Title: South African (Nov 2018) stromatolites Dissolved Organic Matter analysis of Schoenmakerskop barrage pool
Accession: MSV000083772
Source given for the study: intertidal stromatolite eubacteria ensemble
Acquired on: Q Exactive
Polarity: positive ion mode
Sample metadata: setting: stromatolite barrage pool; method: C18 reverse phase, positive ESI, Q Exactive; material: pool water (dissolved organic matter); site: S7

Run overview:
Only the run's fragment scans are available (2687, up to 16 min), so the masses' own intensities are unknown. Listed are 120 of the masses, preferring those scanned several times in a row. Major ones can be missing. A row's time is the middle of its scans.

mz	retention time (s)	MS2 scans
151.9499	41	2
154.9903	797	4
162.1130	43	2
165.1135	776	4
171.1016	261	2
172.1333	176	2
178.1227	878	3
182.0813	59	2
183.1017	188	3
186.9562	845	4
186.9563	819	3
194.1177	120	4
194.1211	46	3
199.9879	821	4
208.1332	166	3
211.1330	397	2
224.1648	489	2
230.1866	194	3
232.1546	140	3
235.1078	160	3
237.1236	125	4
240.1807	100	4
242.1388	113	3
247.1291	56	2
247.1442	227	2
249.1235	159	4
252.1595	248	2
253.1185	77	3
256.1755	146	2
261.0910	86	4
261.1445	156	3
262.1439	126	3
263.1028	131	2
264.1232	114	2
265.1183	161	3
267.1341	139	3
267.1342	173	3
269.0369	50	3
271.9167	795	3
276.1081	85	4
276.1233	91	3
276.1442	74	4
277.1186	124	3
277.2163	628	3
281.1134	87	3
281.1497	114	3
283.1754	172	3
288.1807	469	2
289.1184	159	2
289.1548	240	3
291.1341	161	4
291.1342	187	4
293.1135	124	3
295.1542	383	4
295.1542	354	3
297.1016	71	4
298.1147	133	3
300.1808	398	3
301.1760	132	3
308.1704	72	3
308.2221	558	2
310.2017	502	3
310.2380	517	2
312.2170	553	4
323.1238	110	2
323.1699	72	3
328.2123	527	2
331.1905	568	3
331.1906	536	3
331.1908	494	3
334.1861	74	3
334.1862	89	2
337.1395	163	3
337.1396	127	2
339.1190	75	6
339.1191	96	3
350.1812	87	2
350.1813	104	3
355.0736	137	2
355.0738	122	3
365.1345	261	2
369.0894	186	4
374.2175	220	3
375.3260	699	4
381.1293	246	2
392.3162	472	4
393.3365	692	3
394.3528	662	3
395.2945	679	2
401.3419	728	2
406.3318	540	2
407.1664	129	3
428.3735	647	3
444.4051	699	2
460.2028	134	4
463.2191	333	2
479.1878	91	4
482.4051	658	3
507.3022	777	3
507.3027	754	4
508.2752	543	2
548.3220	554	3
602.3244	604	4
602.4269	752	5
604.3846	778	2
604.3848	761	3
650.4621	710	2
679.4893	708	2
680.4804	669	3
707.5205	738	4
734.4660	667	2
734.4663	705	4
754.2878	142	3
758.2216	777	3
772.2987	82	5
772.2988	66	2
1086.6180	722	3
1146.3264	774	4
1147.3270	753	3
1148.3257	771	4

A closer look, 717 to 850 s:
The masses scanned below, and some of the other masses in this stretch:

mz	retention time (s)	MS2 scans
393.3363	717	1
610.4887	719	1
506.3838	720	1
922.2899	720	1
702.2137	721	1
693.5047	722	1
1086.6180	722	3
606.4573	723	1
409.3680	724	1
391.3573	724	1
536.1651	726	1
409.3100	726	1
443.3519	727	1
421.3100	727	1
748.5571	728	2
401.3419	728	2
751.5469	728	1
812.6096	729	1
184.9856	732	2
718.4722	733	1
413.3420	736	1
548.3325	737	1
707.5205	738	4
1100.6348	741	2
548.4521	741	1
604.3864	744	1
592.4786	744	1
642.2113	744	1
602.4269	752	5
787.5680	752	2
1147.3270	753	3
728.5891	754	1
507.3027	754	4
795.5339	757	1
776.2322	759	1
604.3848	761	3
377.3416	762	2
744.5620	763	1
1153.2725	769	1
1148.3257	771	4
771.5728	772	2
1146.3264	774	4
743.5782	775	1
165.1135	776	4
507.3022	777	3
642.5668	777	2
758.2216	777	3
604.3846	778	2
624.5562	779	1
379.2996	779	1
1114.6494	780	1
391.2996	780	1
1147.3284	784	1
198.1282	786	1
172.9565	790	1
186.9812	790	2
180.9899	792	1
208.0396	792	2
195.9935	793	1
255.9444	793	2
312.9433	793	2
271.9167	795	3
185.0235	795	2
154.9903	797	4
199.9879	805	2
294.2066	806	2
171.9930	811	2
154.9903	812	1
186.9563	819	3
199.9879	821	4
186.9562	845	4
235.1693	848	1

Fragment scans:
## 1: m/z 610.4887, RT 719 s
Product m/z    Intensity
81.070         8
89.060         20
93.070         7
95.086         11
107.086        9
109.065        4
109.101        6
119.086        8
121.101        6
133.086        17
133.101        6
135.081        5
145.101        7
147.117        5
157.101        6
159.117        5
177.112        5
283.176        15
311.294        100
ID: C32H68NO9+; most likely C32H64O9 as [M+NH4]+. No structure assigned.
Peak formulas, by exact mass: m/z 81.070 C6H9+; m/z 93.070 C7H9+; m/z 95.086 C7H11+; m/z 107.086 C8H11+; m/z 109.065 C7H9O+; m/z 109.101 C8H13+; m/z 119.086 C9H11+; m/z 147.117 C11H15+; m/z 157.101 C12H13+; m/z 159.117 C12H15+; m/z 283.176 C12H27O7+; m/z 311.294 C20H39O2+
Possible structures for C32H64O9 [M+NH4]+ (probability): CCCCCCCCCCCCCCCCCC(=O)OCCOCCOCCOCCOCCOCCOCCO (0.48); other (0.52)

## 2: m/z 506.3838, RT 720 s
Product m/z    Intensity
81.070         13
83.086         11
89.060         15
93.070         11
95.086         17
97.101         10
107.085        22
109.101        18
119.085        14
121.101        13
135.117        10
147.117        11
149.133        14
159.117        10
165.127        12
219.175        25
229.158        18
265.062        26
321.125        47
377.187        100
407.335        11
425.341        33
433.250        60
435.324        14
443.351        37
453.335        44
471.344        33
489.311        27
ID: Best ion formula, uncertain: C30H52NO5+.
Peak formulas, by exact mass: m/z 81.070 C6H9+; m/z 83.086 C6H11+; m/z 93.070 C7H9+; m/z 95.086 C7H11+; m/z 97.101 C7H13+; m/z 107.085 C8H11+; m/z 109.101 C8H13+; m/z 119.085 C9H11+; m/z 135.117 C10H15+; m/z 147.117 C11H15+; m/z 149.133 C11H17+; m/z 159.117 C12H15+; m/z 165.127 C11H17O+; m/z 219.175 C15H23O+; m/z 229.158 C16H21O+; m/z 425.341 C29H45O2+; m/z 435.324 C30H43O2+; m/z 443.351 C29H47O3+ (CH5NO2 lost); m/z 453.335 C30H45O3+ (2 H2O + NH3 lost)
Possible structures for C30H48O5 [M+NH4]+ (probability): Asiatic Acid, CC1CCC2(C(=O)O)CCC3(C)C(=CCC4C5(C)CC(O)C(O)C(C)(CO)C5CCC43C)C2C1C (0.24); bayogenin, CC1(C)CCC2(C(=O)O)CCC3(C)C(=CCC4C5(C)CC(O)C(O)C(C)(CO)C5CCC43C)C2C1 (0.03); other (0.73)

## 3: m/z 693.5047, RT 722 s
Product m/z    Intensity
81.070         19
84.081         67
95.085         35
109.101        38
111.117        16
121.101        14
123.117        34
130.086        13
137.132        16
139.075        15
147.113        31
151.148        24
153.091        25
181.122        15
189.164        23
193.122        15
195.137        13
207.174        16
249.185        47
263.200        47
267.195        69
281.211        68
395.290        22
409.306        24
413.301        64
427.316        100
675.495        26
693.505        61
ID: C39H69N2O8+; most likely C39H68N2O8 as [M+H]+. No structure assigned.
Peak formulas, by exact mass: m/z 81.070 C6H9+; m/z 84.081 C5H10N+; m/z 95.085 C7H11+; m/z 109.101 C8H13+; m/z 111.117 C8H15+; m/z 123.117 C9H15+; m/z 130.086 C6H12NO2+; m/z 137.132 C10H17+; m/z 139.075 C8H11O2+; m/z 147.113 C6H15N2O2+; m/z 151.148 C11H19+; m/z 153.091 C9H13O2+; m/z 181.122 C11H17O2+; m/z 189.164 C14H21+; m/z 193.122 C12H17O2+; m/z 195.137 C12H19O2+; m/z 207.174 C14H23O+; m/z 249.185 C16H25O2+; m/z 263.200 C17H27O2+; m/z 267.195 C16H27O3+; m/z 281.211 C17H29O3+; m/z 395.290 C22H39N2O4+; m/z 409.306 C23H41N2O4+; m/z 413.301 C22H41N2O5+; m/z 427.316 C23H43N2O5+; m/z 675.495 C39H67N2O7+ (H2O lost); m/z 693.505 precursor

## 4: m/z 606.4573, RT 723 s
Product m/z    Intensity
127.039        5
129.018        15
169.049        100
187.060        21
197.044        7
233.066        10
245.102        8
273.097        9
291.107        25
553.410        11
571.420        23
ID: C32H64NO9+; most likely C32H60O9 as [M+NH4]+. No structure assigned.
Peak formulas, by exact mass: m/z 127.039 C6H7O3+; m/z 129.018 C5H5O4+; m/z 169.049 C8H9O4+; m/z 187.060 C8H11O5+; m/z 197.044 C9H9O5+; m/z 233.066 C9H13O7+; m/z 245.102 C11H17O6+; m/z 273.097 C12H17O7+; m/z 291.107 C12H19O8+; m/z 553.410 C32H57O7+ (2 H2O + NH3 lost); m/z 571.420 C32H59O8+ (H2O + NH3 lost)

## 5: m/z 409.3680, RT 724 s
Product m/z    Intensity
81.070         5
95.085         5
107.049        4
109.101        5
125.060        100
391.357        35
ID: The ion is C26H49O3+.
Peak formulas, by exact mass: m/z 81.070 C6H9+; m/z 95.085 C7H11+; m/z 107.049 C7H7O+; m/z 109.101 C8H13+; m/z 125.060 C7H9O2+; m/z 391.357 C26H47O2+ (H2O lost)

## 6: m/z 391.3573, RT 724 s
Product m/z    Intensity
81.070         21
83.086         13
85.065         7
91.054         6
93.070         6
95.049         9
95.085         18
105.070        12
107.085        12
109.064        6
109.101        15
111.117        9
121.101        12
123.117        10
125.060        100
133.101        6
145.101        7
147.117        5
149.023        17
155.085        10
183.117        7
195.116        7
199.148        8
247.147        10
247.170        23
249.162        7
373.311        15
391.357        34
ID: The ion is C26H47O2+. This ion alone may not settle the call.
Peak formulas, by exact mass: m/z 81.070 C6H9+; m/z 83.086 C6H11+; m/z 85.065 C5H9O+; m/z 91.054 C7H7+; m/z 93.070 C7H9+; m/z 95.049 C6H7O+; m/z 95.085 C7H11+; m/z 105.070 C8H9+; m/z 107.085 C8H11+; m/z 109.064 C7H9O+; m/z 109.101 C8H13+; m/z 111.117 C8H15+; m/z 123.117 C9H15+; m/z 125.060 C7H9O2+; m/z 147.117 C11H15+; m/z 199.148 C15H19+; m/z 391.357 precursor

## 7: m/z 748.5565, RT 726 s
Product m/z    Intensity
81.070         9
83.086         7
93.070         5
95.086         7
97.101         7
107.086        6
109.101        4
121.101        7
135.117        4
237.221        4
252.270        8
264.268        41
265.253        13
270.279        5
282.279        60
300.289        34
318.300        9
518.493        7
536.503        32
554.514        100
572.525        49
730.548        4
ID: C40H78NO11+; most likely C40H77NO11 as [M+H]+. No structure assigned.
Peak formulas, by exact mass: m/z 81.070 C6H9+; m/z 83.086 C6H11+; m/z 93.070 C7H9+; m/z 95.086 C7H11+; m/z 97.101 C7H13+; m/z 107.086 C8H11+; m/z 109.101 C8H13+; m/z 135.117 C10H15+; m/z 237.221 C16H29O+; m/z 252.270 C17H34N+; m/z 264.268 C18H34N+; m/z 265.253 C18H33O+; m/z 270.279 C17H36NO+; m/z 282.279 C18H36NO+; m/z 300.289 C18H38NO2+; m/z 318.300 C18H40NO3+; m/z 518.493 C34H64NO2+; m/z 536.503 C34H66NO3+; m/z 554.514 C34H68NO4+; m/z 572.525 C34H70NO5+; m/z 730.548 C40H76NO10+ (H2O lost)
Possible structures for C40H77NO11 [M+H]+ (probability): CCCCCCCCCCCCCCC(O)C(=O)NC(COC1OC(C(=O)O)C(O)C(O)C1O)C(O)C(O)CCCCCCCCCCCCCC (in silico) (0.15); CCCCCCCCCCCCCCC(O)C(=O)NC(COC1OC(C(=O)O)C(O)C(O)C1O)C(O)C(O)CCCCCCCCCCCC(C)C (in silico) (0.04); other (0.81)

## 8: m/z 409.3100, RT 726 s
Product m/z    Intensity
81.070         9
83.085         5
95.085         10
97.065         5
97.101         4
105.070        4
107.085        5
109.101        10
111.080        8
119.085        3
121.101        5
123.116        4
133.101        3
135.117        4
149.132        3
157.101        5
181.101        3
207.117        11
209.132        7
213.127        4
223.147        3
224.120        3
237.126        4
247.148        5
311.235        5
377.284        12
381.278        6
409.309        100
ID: The ion is C28H41O2+.
Peak formulas, by exact mass: m/z 81.070 C6H9+; m/z 83.085 C6H11+; m/z 95.085 C7H11+; m/z 97.065 C6H9O+; m/z 97.101 C7H13+; m/z 105.070 C8H9+; m/z 107.085 C8H11+; m/z 109.101 C8H13+; m/z 111.080 C7H11O+; m/z 119.085 C9H11+; m/z 123.116 C9H15+; m/z 135.117 C10H15+; m/z 149.132 C11H17+; m/z 157.101 C12H13+; m/z 181.101 C14H13+; m/z 207.117 C16H15+; m/z 209.132 C16H17+; m/z 213.127 C15H17O+; m/z 223.147 C17H19+; m/z 224.120 C16H16O+•; m/z 377.284 C27H37O+ (CH4O lost); m/z 381.278 C26H37O2+ (C2H4 lost); m/z 409.309 precursor

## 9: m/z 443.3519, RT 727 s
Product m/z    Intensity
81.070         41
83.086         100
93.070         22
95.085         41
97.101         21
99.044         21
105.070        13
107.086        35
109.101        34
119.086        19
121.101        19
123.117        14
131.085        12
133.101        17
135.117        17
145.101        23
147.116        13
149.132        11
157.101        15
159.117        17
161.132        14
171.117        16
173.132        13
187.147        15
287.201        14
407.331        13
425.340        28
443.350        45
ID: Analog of Ergosterol peroxide (CC(C)C(C)C=CC(C)C1CCC2C1(C)CCC1C23C=CC2(CC(O)CCC12C)OO3); mass difference +14.0157, +CH2. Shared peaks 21, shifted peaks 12. Formula C29H46O3, [M+H]+. The scaffold is a hypothesis.
Peak formulas, by exact mass: m/z 81.070 C6H9+; m/z 83.086 C6H11+; m/z 93.070 C7H9+; m/z 95.085 C7H11+; m/z 97.101 C7H13+; m/z 105.070 C8H9+; m/z 107.086 C8H11+; m/z 109.101 C8H13+; m/z 119.086 C9H11+; m/z 123.117 C9H15+; m/z 131.085 C10H11+; m/z 135.117 C10H15+; m/z 147.116 C11H15+; m/z 149.132 C11H17+; m/z 157.101 C12H13+; m/z 159.117 C12H15+; m/z 161.132 C12H17+; m/z 171.117 C13H15+; m/z 173.132 C13H17+; m/z 187.147 C14H19+; m/z 407.331 C29H43O+ (2 H2O lost); m/z 425.340 C29H45O2+ (H2O lost); m/z 443.350 precursor

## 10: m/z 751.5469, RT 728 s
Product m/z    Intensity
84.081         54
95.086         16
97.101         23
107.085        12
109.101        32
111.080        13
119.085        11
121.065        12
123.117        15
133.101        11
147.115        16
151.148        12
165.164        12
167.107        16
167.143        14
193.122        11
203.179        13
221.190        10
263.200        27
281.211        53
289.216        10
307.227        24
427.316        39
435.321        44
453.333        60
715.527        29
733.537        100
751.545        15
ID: Best ion formula, uncertain: C42H75N2O9+.
Peak formulas, by exact mass: m/z 84.081 C5H10N+; m/z 95.086 C7H11+; m/z 97.101 C7H13+; m/z 107.085 C8H11+; m/z 109.101 C8H13+; m/z 111.080 C7H11O+; m/z 119.085 C9H11+; m/z 121.065 C8H9O+; m/z 123.117 C9H15+; m/z 151.148 C11H19+; m/z 165.164 C12H21+; m/z 167.107 C10H15O2+; m/z 167.143 C11H19O+; m/z 193.122 C12H17O2+; m/z 203.179 C15H23+; m/z 221.190 C15H25O+; m/z 263.200 C17H27O2+; m/z 281.211 C17H29O3+; m/z 289.216 C19H29O2+; m/z 307.227 C19H31O3+; m/z 427.316 C23H43N2O5+; m/z 435.321 C25H43N2O4+; m/z 453.333 C25H45N2O5+; m/z 715.527 C42H71N2O7+ (2 H2O lost); m/z 733.537 C42H73N2O8+ (H2O lost); m/z 751.545 precursor

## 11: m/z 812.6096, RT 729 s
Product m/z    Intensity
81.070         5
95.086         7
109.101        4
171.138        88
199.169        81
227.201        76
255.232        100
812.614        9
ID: C42H86NO13+; most likely C42H82O13 as [M+NH4]+. No structure assigned.
Peak formulas, by exact mass: m/z 81.070 C6H9+; m/z 95.086 C7H11+; m/z 109.101 C8H13+; m/z 171.138 C10H19O2+; m/z 199.169 C12H23O2+; m/z 227.201 C14H27O2+; m/z 255.232 C16H31O2+; m/z 812.614 precursor
Possible structures for C42H82O13 [M+NH4]+ (probability): CCCCCCCCCCCC(=O)OCCOCCOCCOCCOCCOCCOCCOCCOCCOCCOC(=O)CCCCCCCCC (0.32); CCCCCCCCCCCCCC(=O)OCCOCCOCCOCCOCCOCCOCCOCCOCCOCCOC(=O)CCCCCCC (in silico) (0.09); other (0.59)

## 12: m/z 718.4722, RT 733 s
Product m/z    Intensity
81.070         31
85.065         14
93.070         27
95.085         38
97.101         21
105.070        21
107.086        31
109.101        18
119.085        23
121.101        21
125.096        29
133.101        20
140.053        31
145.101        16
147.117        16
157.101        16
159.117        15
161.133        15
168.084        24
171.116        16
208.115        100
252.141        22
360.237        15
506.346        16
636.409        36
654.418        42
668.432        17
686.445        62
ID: Losses from the precursor: CH4O to 686.445. Low-mass fragments fit 171.116 C13H15+, 161.133 C12H17+, 159.117 C12H15+, 157.101 C12H13+, 147.117 C11H15+, 125.096 C8H13O+, 119.085 C9H11+, 109.101 C8H13+, 107.086 C8H11+, 105.070 C8H9+, 97.101 C7H13+, 95.085 C7H11+, 93.070 C7H9+, 85.065 C5H9O+, 81.070 C6H9+.

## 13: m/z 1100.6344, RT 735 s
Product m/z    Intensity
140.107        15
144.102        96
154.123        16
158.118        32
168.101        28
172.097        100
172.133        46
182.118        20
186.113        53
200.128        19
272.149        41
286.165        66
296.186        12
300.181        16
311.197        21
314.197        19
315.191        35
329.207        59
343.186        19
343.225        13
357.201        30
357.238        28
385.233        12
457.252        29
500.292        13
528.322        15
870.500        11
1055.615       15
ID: C52H90N7O18+; most likely C52H86N6O18 as [M+NH4]+. No structure assigned.
Peak formulas, by exact mass: m/z 140.107 C8H14NO+; m/z 144.102 C7H14NO2+; m/z 154.123 C9H16NO+; m/z 158.118 C8H16NO2+; m/z 168.101 C9H14NO2+; m/z 172.097 C8H14NO3+; m/z 172.133 C9H18NO2+; m/z 182.118 C10H16NO2+; m/z 186.113 C9H16NO3+; m/z 200.128 C10H18NO3+; m/z 272.149 C13H22NO5+; m/z 286.165 C14H24NO5+; m/z 300.181 C15H26NO5+; m/z 311.197 C16H27N2O4+; m/z 315.191 C15H27N2O5+; m/z 329.207 C16H29N2O5+; m/z 343.186 C16H27N2O6+; m/z 357.238 C18H33N2O5+; m/z 385.233 C19H33N2O6+; m/z 870.500 C37H72N7O16+; m/z 1055.615 C51H87N6O17+ (CH3NO lost)

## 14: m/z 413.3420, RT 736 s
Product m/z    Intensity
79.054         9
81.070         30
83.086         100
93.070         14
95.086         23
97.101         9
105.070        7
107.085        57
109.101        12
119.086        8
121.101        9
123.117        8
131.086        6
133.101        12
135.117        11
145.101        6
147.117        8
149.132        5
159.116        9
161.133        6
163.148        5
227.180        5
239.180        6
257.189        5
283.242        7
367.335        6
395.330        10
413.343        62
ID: Best ion formula, uncertain: C28H45O2+.
Peak formulas, by exact mass: m/z 79.054 C6H7+; m/z 81.070 C6H9+; m/z 83.086 C6H11+; m/z 93.070 C7H9+; m/z 95.086 C7H11+; m/z 97.101 C7H13+; m/z 105.070 C8H9+; m/z 107.085 C8H11+; m/z 109.101 C8H13+; m/z 119.086 C9H11+; m/z 123.117 C9H15+; m/z 131.086 C10H11+; m/z 135.117 C10H15+; m/z 147.117 C11H15+; m/z 149.132 C11H17+; m/z 159.116 C12H15+; m/z 161.133 C12H17+; m/z 163.148 C12H19+; m/z 227.180 C17H23+; m/z 239.180 C18H23+; m/z 257.189 C18H25O+; m/z 283.242 C21H31+; m/z 367.335 C27H43+ (CH2O2 lost); m/z 395.330 C28H43O+ (H2O lost); m/z 413.343 precursor

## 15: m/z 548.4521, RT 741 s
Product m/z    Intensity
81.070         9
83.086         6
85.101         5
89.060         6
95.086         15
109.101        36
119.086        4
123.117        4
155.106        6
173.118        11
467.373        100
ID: C30H62NO7+; most likely C30H58O7 as [M+NH4]+. No structure assigned.
Peak formulas, by exact mass: m/z 81.070 C6H9+; m/z 83.086 C6H11+; m/z 85.101 C6H13+; m/z 95.086 C7H11+; m/z 109.101 C8H13+; m/z 119.086 C9H11+; m/z 123.117 C9H15+; m/z 155.106 C9H15O2+; m/z 173.118 C9H17O3+; m/z 467.373 C28H51O5+

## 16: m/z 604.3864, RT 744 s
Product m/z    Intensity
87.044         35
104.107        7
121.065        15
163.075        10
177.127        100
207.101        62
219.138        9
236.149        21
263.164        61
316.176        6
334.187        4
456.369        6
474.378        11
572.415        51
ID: The ion is C34H54NO8+.
Peak formulas, by exact mass: m/z 87.044 C4H7O2+; m/z 121.065 C8H9O+; m/z 163.075 C10H11O2+; m/z 177.127 C12H17O+; m/z 207.101 C12H15O3+; m/z 219.138 C14H19O2+; m/z 236.149 C10H22NO5+; m/z 263.164 C16H23O3+; m/z 316.176 C15H26NO6+; m/z 334.187 C15H28NO7+; m/z 456.369 C26H50NO5+

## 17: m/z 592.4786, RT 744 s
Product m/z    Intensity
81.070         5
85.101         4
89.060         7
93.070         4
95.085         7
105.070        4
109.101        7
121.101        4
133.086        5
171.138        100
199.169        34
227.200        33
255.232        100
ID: C32H66NO8+; most likely C32H62O8 as [M+NH4]+. No structure assigned.
Peak formulas, by exact mass: m/z 81.070 C6H9+; m/z 85.101 C6H13+; m/z 93.070 C7H9+; m/z 95.085 C7H11+; m/z 105.070 C8H9+; m/z 109.101 C8H13+; m/z 171.138 C10H19O2+; m/z 199.169 C12H23O2+; m/z 227.200 C14H27O2+; m/z 255.232 C16H31O2+
Possible structures for C32H62O8 [M+NH4]+ (probability): CCCCCCCCCCCCCC(=O)OCCOCCOCCOCCOCCOC(=O)CCCCCCC (in silico) (0.20); CCCCCCCCCCCC(=O)OCCOCCOCCOCCOCCOC(=O)CCCCCCCCC (0.04); other (0.76)

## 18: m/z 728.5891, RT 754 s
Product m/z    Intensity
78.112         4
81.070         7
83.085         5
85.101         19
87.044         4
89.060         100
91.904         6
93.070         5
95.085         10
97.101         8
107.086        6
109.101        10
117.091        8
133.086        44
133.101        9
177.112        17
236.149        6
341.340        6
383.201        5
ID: C38H82NO11+; most likely C38H78O11 as [M+NH4]+. No structure assigned.
Peak formulas, by exact mass: m/z 81.070 C6H9+; m/z 83.085 C6H11+; m/z 85.101 C6H13+; m/z 87.044 C4H7O2+; m/z 93.070 C7H9+; m/z 95.085 C7H11+; m/z 97.101 C7H13+; m/z 107.086 C8H11+; m/z 109.101 C8H13+; m/z 117.091 C6H13O2+; m/z 236.149 C10H22NO5+; m/z 341.340 C22H45O2+
Possible structures for C38H78O11 [M+NH4]+ (probability): CCCCCCCCCCCCCCCCCCOCCOCCOCCOCCOCCOCCOCCOCCOCCOCCO (0.52); other (0.48)

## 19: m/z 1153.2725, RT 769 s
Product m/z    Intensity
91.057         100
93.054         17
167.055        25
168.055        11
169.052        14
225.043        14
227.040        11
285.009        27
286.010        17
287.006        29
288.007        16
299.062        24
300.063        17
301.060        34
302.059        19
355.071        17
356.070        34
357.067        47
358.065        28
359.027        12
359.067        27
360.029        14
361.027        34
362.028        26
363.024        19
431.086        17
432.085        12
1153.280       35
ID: Low-mass fragments fit 168.055 C10H6N3+, 93.054 C3H9O3+.

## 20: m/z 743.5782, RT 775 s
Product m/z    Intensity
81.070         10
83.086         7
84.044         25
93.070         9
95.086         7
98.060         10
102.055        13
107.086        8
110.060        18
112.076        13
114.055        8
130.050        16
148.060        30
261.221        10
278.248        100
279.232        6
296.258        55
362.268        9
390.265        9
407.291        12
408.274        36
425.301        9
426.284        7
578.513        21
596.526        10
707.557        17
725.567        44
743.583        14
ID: Best ion formula, uncertain: C41H79N2O9+.
Peak formulas, by exact mass: m/z 81.070 C6H9+; m/z 83.086 C6H11+; m/z 84.044 C4H6NO+; m/z 93.070 C7H9+; m/z 95.086 C7H11+; m/z 98.060 C5H8NO+; m/z 102.055 C4H8NO2+; m/z 107.086 C8H11+; m/z 110.060 C6H8NO+; m/z 112.076 C6H10NO+; m/z 114.055 C5H8NO2+; m/z 130.050 C5H8NO3+; m/z 148.060 C5H10NO4+; m/z 261.221 C18H29O+; m/z 278.248 C18H32NO+; m/z 279.232 C18H31O2+; m/z 296.258 C18H34NO2+; m/z 362.268 C22H36NO3+; m/z 390.265 C23H36NO4+; m/z 407.291 C23H39N2O4+; m/z 408.274 C23H38NO5+; m/z 425.301 C23H41N2O5+; m/z 426.284 C23H40NO6+; m/z 578.513 C36H68NO4+; m/z 596.526 C36H70NO5+; m/z 707.557 C41H75N2O7+ (2 H2O lost); m/z 725.567 C41H77N2O8+ (H2O lost); m/z 743.583 precursor

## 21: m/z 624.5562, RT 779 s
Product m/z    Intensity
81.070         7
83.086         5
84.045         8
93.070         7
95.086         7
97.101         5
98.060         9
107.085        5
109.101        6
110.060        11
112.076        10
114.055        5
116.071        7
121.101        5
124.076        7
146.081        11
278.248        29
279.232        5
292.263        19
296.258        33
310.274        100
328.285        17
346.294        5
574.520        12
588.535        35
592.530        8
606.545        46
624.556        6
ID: The ion is C38H74NO5+.
Peak formulas, by exact mass: m/z 81.070 C6H9+; m/z 83.086 C6H11+; m/z 84.045 C4H6NO+; m/z 93.070 C7H9+; m/z 95.086 C7H11+; m/z 97.101 C7H13+; m/z 98.060 C5H8NO+; m/z 107.085 C8H11+; m/z 109.101 C8H13+; m/z 110.060 C6H8NO+; m/z 112.076 C6H10NO+; m/z 114.055 C5H8NO2+; m/z 116.071 C5H10NO2+; m/z 124.076 C7H10NO+; m/z 146.081 C6H12NO3+; m/z 278.248 C18H32NO+; m/z 279.232 C18H31O2+; m/z 292.263 C19H34NO+; m/z 296.258 C18H34NO2+; m/z 310.274 C19H36NO2+; m/z 328.285 C19H38NO3+; m/z 346.294 C19H40NO4+; m/z 574.520 C37H68NO3+; m/z 588.535 C38H70NO3+ (2 H2O lost); m/z 592.530 C37H70NO4+ (CH4O lost); m/z 606.545 C38H72NO4+ (H2O lost); m/z 624.556 precursor

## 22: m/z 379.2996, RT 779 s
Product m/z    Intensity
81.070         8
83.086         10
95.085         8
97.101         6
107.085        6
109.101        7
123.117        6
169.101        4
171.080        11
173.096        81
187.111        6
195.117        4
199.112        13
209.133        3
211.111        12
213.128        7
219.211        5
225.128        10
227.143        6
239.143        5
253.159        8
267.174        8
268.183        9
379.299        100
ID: The ion is C27H39O+.
Peak formulas, by exact mass: m/z 81.070 C6H9+; m/z 83.086 C6H11+; m/z 95.085 C7H11+; m/z 97.101 C7H13+; m/z 107.085 C8H11+; m/z 109.101 C8H13+; m/z 123.117 C9H15+; m/z 169.101 C13H13+; m/z 171.080 C12H11O+; m/z 173.096 C12H13O+; m/z 187.111 C13H15O+; m/z 195.117 C15H15+; m/z 199.112 C14H15O+; m/z 209.133 C16H17+; m/z 211.111 C15H15O+; m/z 213.128 C15H17O+; m/z 219.211 C16H27+; m/z 225.128 C16H17O+; m/z 227.143 C16H19O+; m/z 239.143 C17H19O+; m/z 253.159 C18H21O+; m/z 267.174 C19H23O+; m/z 268.183 C19H24O+•; m/z 379.299 precursor

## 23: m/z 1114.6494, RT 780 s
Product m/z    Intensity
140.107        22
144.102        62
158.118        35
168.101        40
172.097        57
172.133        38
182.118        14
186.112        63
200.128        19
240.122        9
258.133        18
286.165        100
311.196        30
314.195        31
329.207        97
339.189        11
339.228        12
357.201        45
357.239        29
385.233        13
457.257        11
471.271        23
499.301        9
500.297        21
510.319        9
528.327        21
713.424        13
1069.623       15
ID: C53H92N7O18+; most likely C53H88N6O18 as [M+NH4]+. No structure assigned.
Peak formulas, by exact mass: m/z 140.107 C8H14NO+; m/z 144.102 C7H14NO2+; m/z 158.118 C8H16NO2+; m/z 168.101 C9H14NO2+; m/z 172.097 C8H14NO3+; m/z 172.133 C9H18NO2+; m/z 182.118 C10H16NO2+; m/z 186.112 C9H16NO3+; m/z 200.128 C10H18NO3+; m/z 240.122 C12H18NO4+; m/z 258.133 C12H20NO5+; m/z 286.165 C14H24NO5+; m/z 311.196 C16H27N2O4+; m/z 314.195 C16H28NO5+; m/z 329.207 C16H29N2O5+; m/z 339.228 C18H31N2O4+; m/z 357.201 C17H29N2O6+

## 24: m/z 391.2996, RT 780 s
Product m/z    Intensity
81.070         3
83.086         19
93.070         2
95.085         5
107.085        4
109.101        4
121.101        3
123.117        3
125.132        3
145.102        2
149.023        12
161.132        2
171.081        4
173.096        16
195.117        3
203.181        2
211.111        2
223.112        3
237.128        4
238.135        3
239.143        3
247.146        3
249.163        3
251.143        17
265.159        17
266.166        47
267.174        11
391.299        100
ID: Precursor ion composition C28H39O+; no structure assigned.
Peak formulas, by exact mass: m/z 81.070 C6H9+; m/z 83.086 C6H11+; m/z 93.070 C7H9+; m/z 95.085 C7H11+; m/z 107.085 C8H11+; m/z 109.101 C8H13+; m/z 123.117 C9H15+; m/z 125.132 C9H17+; m/z 161.132 C12H17+; m/z 171.081 C12H11O+; m/z 173.096 C12H13O+; m/z 195.117 C15H15+; m/z 211.111 C15H15O+; m/z 223.112 C16H15O+; m/z 237.128 C17H17O+; m/z 239.143 C17H19O+; m/z 249.163 C19H21+; m/z 251.143 C18H19O+; m/z 265.159 C19H21O+; m/z 266.166 C19H22O+•; m/z 267.174 C19H23O+; m/z 391.299 precursor

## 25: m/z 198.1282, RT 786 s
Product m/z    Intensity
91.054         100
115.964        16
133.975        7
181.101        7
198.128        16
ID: The ion is C14H16N+.
Peak formulas, by exact mass: m/z 91.054 C7H7+; m/z 181.101 C14H13+ (NH3 lost); m/z 198.128 precursor

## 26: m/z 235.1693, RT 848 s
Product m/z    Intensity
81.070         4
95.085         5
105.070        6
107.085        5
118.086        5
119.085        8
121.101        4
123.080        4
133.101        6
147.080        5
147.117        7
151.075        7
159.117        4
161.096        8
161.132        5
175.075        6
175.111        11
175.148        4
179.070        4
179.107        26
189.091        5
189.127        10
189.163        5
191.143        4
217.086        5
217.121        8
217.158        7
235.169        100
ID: The ion is C15H23O2+.
Peak formulas, by exact mass: m/z 81.070 C6H9+; m/z 95.085 C7H11+; m/z 105.070 C8H9+; m/z 107.085 C8H11+; m/z 119.085 C9H11+; m/z 147.080 C10H11O+ (C5H12O lost); m/z 147.117 C11H15+ (C4H8O2 lost); m/z 151.075 C9H11O2+ (C6H12 lost); m/z 159.117 C12H15+ (C3H8O2 lost); m/z 161.096 C11H13O+ (C4H10O lost); m/z 161.132 C12H17+ (C3H6O2 lost); m/z 175.111 C12H15O+ (C3H8O lost); m/z 175.148 C13H19+ (C2H4O2 lost); m/z 179.107 C11H15O2+ (C4H8 lost); m/z 189.127 C13H17O+ (C2H6O lost); m/z 189.163 C14H21+ (CH2O2 lost); m/z 191.143 C13H19O+ (C2H4O lost); m/z 217.158 C15H21O+ (H2O lost); m/z 235.169 precursor

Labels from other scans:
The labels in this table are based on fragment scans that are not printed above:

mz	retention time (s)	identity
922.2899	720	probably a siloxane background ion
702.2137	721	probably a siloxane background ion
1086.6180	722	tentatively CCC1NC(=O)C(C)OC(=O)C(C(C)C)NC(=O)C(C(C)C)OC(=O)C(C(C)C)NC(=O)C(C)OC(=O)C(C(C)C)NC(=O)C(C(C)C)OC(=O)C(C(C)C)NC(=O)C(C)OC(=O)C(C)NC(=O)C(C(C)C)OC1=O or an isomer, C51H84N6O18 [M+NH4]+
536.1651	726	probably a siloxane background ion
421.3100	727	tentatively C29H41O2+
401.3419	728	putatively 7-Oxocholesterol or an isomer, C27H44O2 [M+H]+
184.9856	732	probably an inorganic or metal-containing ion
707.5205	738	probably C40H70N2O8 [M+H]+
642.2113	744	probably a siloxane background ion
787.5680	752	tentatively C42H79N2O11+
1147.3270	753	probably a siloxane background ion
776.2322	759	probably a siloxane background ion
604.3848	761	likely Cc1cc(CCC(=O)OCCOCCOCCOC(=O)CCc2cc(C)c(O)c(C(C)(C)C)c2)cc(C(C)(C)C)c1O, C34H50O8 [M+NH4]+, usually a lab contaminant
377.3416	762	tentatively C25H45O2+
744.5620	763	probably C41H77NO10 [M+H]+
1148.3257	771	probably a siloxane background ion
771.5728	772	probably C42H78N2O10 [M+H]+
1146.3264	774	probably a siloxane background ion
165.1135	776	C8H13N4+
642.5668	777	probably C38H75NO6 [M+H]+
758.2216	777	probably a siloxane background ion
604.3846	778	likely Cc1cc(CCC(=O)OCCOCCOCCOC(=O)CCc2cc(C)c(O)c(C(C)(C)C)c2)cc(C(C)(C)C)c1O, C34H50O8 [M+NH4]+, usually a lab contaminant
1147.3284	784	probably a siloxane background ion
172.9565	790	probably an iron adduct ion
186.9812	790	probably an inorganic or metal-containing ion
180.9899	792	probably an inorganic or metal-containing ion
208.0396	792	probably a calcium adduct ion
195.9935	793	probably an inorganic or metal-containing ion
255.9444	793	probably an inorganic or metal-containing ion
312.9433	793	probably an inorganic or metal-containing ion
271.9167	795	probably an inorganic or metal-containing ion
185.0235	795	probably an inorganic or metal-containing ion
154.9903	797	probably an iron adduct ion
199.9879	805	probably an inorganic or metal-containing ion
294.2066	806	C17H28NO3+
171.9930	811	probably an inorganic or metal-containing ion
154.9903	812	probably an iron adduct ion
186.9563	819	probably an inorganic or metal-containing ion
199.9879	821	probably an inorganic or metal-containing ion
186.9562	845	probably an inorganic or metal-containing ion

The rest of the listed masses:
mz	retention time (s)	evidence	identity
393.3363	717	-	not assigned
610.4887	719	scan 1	probably C32H64O9 [M+NH4]+
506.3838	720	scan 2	tentatively C30H52NO5+
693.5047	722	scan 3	probably C39H68N2O8 [M+H]+
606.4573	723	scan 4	probably C32H60O9 [M+NH4]+
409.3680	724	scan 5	C26H49O3+
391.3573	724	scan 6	probably C26H47O2+
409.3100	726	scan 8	C28H41O2+
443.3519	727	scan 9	probably C29H46O3 [M+H]+
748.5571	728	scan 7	probably C40H77NO11 [M+H]+
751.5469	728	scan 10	tentatively C42H75N2O9+
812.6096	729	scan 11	probably C42H82O13 [M+NH4]+
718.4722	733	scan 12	not assigned
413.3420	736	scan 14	tentatively C28H45O2+
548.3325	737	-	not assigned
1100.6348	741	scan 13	probably C52H86N6O18 [M+NH4]+
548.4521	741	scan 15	probably C30H58O7 [M+NH4]+
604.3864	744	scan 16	C34H54NO8+
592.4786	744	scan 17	probably C32H62O8 [M+NH4]+
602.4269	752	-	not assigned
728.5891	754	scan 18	probably C38H78O11 [M+NH4]+
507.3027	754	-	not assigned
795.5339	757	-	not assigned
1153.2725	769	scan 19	not assigned
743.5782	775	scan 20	tentatively C41H79N2O9+
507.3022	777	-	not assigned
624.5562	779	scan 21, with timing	probably [M+H-H2O]+ of the molecule that gives 642.5668 (C38H75NO6)
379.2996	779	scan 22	C27H39O+
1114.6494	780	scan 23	probably C53H88N6O18 [M+NH4]+
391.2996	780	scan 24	C28H39O+
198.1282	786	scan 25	C14H16N+
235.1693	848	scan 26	C15H23O2+

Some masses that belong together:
- At 777 s, 2 masses probably come from one molecule, C38H75NO6: 642.5668 [M+H]+ and 624.5562 [M+H-H2O]+.